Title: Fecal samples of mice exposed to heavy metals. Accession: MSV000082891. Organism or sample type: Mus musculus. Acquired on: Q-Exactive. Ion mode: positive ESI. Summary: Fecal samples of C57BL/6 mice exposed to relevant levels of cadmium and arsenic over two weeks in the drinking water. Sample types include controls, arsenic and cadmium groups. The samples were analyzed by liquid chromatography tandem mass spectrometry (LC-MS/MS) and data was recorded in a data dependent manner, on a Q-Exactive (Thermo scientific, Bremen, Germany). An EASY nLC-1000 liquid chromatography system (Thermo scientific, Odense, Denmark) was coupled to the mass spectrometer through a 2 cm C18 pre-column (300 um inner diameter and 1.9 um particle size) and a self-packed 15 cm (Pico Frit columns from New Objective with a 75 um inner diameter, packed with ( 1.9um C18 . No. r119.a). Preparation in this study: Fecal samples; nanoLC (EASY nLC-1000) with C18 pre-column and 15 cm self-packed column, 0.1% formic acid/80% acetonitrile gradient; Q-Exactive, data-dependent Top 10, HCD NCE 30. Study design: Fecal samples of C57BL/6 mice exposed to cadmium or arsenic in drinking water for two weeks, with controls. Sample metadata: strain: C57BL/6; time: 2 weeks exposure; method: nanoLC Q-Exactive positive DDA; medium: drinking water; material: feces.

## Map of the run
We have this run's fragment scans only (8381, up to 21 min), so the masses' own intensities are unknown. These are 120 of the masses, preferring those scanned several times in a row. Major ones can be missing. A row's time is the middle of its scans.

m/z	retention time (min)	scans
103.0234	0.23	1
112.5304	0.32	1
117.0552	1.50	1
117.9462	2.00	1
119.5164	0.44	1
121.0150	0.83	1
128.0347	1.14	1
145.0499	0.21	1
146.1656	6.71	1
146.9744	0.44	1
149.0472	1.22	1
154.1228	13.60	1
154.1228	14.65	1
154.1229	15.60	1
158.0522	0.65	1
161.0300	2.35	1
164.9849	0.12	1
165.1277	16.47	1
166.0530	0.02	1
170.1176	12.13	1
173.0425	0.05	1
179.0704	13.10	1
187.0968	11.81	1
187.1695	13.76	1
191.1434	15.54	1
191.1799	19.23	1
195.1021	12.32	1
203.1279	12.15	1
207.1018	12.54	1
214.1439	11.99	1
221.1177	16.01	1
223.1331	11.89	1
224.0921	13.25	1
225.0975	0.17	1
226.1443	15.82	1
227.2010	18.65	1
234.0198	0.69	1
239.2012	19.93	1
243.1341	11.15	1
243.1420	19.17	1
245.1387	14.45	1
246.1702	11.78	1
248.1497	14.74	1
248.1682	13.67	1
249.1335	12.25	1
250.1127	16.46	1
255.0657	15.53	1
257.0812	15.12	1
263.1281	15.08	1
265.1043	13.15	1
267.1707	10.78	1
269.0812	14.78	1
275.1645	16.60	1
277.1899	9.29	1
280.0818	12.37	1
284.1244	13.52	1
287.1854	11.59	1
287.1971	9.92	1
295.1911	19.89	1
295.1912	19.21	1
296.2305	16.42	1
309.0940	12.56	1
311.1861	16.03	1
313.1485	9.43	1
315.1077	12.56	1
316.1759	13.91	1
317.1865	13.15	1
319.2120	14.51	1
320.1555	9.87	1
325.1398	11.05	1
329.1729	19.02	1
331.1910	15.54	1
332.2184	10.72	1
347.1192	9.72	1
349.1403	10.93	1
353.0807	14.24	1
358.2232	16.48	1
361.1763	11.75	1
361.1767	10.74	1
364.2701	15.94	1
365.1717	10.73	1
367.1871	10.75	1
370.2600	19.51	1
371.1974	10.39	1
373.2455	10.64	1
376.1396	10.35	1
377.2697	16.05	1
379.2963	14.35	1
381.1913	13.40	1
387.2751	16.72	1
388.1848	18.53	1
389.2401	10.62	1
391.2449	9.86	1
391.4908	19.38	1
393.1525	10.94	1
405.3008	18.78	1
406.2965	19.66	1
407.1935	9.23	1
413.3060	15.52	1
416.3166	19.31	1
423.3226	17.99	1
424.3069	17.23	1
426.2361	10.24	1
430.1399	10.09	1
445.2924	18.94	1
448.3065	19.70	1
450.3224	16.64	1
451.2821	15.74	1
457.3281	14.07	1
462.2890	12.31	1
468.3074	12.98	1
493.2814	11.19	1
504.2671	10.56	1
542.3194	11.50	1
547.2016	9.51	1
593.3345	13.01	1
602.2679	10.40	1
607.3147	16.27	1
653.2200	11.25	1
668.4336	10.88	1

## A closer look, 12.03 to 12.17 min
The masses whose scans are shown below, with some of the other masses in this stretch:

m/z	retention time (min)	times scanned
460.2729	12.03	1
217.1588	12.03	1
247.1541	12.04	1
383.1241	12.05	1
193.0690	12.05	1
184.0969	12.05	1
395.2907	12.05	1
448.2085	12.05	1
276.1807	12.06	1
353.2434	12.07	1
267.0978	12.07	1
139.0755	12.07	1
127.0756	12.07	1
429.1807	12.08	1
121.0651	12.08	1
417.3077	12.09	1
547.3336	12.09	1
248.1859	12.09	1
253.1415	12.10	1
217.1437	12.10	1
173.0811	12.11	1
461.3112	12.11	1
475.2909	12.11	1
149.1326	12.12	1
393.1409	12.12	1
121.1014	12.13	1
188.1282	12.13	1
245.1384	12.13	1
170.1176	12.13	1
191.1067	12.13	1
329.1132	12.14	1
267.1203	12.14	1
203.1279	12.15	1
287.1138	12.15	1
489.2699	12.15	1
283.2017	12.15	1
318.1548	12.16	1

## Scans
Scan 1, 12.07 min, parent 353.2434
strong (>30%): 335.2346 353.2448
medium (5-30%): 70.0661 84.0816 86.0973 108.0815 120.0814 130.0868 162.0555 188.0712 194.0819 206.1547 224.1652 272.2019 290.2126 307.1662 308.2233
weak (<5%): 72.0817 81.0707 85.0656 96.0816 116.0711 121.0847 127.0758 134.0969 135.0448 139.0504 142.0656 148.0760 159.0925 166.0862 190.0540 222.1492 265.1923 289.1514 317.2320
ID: Ion C19H33N2O4+; neutral C19H32N2O4, RDBE 5; structure open.

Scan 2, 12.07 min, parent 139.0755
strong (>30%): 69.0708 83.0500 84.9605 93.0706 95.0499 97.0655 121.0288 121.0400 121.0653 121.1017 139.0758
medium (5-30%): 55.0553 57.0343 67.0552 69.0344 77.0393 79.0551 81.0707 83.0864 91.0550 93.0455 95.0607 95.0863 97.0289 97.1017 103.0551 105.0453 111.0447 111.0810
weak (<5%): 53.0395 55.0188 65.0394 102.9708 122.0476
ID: Mass differences fit H2O to 121.0653, C2H2O to 97.0655, CO2 to 95.0863, CH2O2 to 93.0706. Likely formula C8H10O2 ([M+H]+, ion C8H11O2+). Confidence 0.75.
Structure candidates for C8H10O2 [M+H]+, most likely first: 12% 2-Phenoxyethanol, OCCOc1ccccc1; 8% 4-Hydroxyphenylethanol, OCCc1ccc(O)cc1; 80% other

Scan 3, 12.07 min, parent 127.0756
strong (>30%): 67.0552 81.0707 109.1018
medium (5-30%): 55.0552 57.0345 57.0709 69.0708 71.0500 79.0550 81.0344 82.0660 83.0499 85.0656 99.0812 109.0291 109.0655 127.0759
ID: Mass differences fit H2O to 109.0655, C2H2O to 85.0656, CH2O2 to 81.0707, C2H4O2 to 67.0552. Composition C7H11O2+; not identified further. Confidence 1.00.

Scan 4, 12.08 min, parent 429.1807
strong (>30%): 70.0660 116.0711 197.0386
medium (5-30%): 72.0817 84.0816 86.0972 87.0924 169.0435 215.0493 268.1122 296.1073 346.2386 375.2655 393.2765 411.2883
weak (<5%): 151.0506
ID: Best ion formula, uncertain: C18H29N4O6S+. Confidence 0.66.

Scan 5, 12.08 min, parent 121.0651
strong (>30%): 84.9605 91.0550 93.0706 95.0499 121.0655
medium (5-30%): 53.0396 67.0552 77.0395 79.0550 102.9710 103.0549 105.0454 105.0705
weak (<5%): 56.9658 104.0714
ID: Peaks explained: 95.0499 C6H7O+, 93.0706 C7H9+, 91.0550 C7H7+. Composition C8H9O+; not identified further. Confidence 1.00.

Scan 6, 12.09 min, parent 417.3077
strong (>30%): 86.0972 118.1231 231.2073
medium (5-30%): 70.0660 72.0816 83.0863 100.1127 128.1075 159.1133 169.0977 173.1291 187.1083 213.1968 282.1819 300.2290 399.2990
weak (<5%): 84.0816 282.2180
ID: Likely formula C20H40N4O5 ([M+H]+, ion C20H41N4O5+). Confidence 0.87. Class: Polypeptides.

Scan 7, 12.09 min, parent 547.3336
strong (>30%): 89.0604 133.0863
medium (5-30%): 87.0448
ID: [M+H]+ of C24H50O13, probably dodecaethylene glycol, OCCOCCOCCOCCOCCOCCOCCOCCOCCOCCOCCOCCO. Confidence 0.84.
Structure candidates for C24H50O13 [M+H]+, most likely first: 84% dodecaethylene glycol, OCCOCCOCCOCCOCCOCCOCCOCCOCCOCCOCCOCCO; 16% other

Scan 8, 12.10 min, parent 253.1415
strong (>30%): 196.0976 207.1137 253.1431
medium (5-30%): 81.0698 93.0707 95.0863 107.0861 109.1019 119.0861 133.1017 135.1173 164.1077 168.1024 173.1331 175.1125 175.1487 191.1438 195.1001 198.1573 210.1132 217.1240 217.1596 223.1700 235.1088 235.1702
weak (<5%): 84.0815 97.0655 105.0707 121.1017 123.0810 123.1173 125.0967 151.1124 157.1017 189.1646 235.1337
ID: Best ion formula, uncertain: C12H22NaO4+. This scan alone may not settle the call.

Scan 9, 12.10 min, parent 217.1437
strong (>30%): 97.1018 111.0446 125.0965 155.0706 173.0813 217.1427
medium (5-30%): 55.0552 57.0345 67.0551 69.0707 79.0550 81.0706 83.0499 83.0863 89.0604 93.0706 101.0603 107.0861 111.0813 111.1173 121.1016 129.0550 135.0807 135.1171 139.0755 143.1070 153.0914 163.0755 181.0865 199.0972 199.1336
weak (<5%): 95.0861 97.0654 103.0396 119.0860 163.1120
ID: Assigned ions: 173.0813 C8H13O4+, 155.0706 C8H11O3+, 125.0965 C8H13O+, 111.0446 C6H7O2+, 107.0861 C8H11+, 97.1018 C7H13+. [M+H]+ of C11H20O4; a weak lead is 10-Methoxy-10-oxodecanoic acid, COC(=O)CCCCCCCCC(=O)O or something close to it. Confidence 0.52.

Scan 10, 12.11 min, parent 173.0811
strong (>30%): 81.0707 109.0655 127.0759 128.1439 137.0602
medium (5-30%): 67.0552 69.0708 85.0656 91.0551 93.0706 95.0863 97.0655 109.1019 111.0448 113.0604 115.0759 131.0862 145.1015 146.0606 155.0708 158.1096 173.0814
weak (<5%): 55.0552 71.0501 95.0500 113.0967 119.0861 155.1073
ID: Mass differences fit H2O to 155.0708, 2 H2O to 137.0602, CH2O2 to 127.0759, CH2O2 + H2O to 109.0655. Composition C8H13O4+; not identified further. May be an in-source fragment. Confidence 0.99.

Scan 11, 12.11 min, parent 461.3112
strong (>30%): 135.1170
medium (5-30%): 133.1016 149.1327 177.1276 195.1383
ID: Best ion formula, uncertain: C24H45O8+. Confidence 0.72.

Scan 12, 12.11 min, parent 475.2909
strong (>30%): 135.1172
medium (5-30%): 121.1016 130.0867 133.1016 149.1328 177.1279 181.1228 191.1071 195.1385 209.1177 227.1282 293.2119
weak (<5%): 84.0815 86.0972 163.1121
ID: Small ions: 149.1328 C11H17+, 135.1172 C10H15+, 133.1016 C10H13+, 130.0867 C6H12NO2+, 121.1016 C9H13+.

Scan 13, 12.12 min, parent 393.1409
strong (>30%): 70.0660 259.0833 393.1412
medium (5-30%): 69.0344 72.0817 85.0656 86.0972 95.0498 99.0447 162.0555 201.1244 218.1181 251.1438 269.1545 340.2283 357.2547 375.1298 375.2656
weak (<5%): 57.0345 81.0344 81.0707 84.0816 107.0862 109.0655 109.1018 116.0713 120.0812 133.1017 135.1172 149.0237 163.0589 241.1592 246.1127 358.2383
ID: Fragments: 218.1181 C13H16NO2+, 162.0555 C9H8NO2+, 99.0447 C5H7O2+, 95.0498 C6H7O+, 72.0817 C4H10N+, 70.0660 C4H8N+. [M+H]+ of C17H20N4O7; a weak lead is COc1cc2c(cc1C)nc1c(=O)[nH]c(=O)nc-1n2CC(O)C(O)C(O)CO or something close to it. Confidence 0.50. Class: Pteridines and derivatives.

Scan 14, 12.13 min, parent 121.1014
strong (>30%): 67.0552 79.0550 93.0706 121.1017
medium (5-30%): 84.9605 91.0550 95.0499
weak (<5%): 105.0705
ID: Composition C9H13+; not identified further. Confidence 1.00.

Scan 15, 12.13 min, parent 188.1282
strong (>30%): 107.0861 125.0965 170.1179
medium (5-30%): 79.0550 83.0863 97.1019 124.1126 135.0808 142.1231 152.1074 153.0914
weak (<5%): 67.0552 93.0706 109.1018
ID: Mass differences fit H2O to 170.1179, H2O + NH3 to 153.0914, 2 H2O to 152.1074, CH2O2 to 142.1231. Assigned product ions: 170.1179 C9H16NO2+, 142.1231 C8H16NO+, 135.0808 C9H11O+, 125.0965 C8H13O+, 107.0861 C8H11+, 97.1019 C7H13+. Tentatively 9-amino-9-oxononanoic acid, NC(=O)CCCCCCCC(=O)O (C9H17NO3, [M+H]+). Confidence 0.53.
Structure candidates for C9H17NO3 [M+H]+, most likely first: 53% 9-amino-9-oxononanoic acid, NC(=O)CCCCCCCC(=O)O; 7% 8-amino-7-oxononanoic acid, CC(N)C(=O)CCCCCC(=O)O; 5% 8-amino-2-methyl-8-oxooctanoic acid, CC(CCCCCC(N)=O)C(=O)O; 35% other

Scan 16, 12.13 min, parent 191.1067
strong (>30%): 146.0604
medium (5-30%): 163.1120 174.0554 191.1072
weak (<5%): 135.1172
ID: Mass differences fit CO to 163.1120. Assigned ions: 163.1120 C11H15O+, 135.1172 C10H15+. Composition C12H15O2+; not identified further. Some main peaks are unassigned, so the spectrum may be mixed.

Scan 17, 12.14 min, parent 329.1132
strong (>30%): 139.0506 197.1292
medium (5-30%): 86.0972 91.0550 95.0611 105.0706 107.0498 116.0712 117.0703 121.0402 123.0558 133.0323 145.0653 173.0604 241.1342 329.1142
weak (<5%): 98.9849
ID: Small ions: 139.0506 C6H7N2O2+, 117.0703 C9H9+, 107.0498 C7H7O+, 95.0611 C5H7N2+, 86.0972 C5H12N+.

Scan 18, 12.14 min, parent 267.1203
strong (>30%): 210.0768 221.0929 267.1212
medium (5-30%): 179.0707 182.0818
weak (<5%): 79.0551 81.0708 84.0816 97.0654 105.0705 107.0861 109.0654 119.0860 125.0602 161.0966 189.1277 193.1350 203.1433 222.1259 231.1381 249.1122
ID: Best ion formula, uncertain: C12H20NaO5+. Another ion of the same compound would help confirm this.

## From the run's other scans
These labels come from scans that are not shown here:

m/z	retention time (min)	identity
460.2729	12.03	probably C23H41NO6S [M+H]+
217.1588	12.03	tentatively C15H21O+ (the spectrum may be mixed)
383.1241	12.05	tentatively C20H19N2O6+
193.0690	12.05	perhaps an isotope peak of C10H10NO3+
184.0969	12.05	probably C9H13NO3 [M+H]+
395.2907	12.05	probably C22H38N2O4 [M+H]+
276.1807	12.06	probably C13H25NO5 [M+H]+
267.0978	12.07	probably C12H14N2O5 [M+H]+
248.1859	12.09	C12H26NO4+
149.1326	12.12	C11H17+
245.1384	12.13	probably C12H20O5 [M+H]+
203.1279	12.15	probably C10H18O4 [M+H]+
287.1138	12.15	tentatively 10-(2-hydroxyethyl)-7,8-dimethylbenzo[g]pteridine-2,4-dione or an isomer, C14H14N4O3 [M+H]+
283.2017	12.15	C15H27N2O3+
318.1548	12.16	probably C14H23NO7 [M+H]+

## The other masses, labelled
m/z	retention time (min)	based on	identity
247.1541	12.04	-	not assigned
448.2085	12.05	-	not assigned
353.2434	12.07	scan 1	C19H33N2O4+
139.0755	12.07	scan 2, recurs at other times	probably C8H10O2 [M+H]+ (perhaps background, or a peak's tail)
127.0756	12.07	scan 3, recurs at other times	C7H11O2+ (perhaps background, or a peak's tail)
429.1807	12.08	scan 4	tentatively C18H29N4O6S+
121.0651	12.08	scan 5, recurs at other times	C8H9O+ (perhaps background, or a peak's tail)
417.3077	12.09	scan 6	probably C20H40N4O5 [M+H]+
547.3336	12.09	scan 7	likely dodecaethylene glycol, C24H50O13 [M+H]+, usually a lab contaminant
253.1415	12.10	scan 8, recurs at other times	tentatively C12H22NaO4+ (perhaps background, or a peak's tail)
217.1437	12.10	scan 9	tentatively 10-Methoxy-10-oxodecanoic acid or an isomer, C11H20O4 [M+H]+, usually a lab contaminant
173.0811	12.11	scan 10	C8H13O4+
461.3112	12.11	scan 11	tentatively C24H45O8+
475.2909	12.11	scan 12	not assigned
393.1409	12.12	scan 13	tentatively COc1cc2c(cc1C)nc1c(=O)[nH]c(=O)nc-1n2CC(O)C(O)C(O)CO or an isomer, C17H20N4O7 [M+H]+
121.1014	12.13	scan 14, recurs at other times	C9H13+ (perhaps background, or a peak's tail)
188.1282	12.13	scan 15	tentatively 9-amino-9-oxononanoic acid, C9H17NO3 [M+H]+
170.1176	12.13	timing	probably [M+H-H2O]+ of the molecule that gives 188.1282 (tentatively 9-amino-9-oxononanoic acid)
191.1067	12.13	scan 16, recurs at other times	probably C12H15O2+ (the spectrum may be mixed) (perhaps background, or a peak's tail)
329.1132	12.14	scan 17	not assigned
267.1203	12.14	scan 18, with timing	probably [M+Na]+ of the molecule that gives 245.1384 (C12H20O5)
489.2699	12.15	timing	probably [2M+H]+ of the molecule that gives 245.1384 (C12H20O5)

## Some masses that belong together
- At 12.13 min, 2 masses probably come from one molecule, tentatively 9-amino-9-oxononanoic acid (C9H17NO3): 188.1282 [M+H]+ and 170.1176 [M+H-H2O]+.
- At 12.13 min, 3 masses probably come from one molecule, C12H20O5: 245.1384 [M+H]+, 267.1203 [M+Na]+ and 489.2699 [2M+H]+.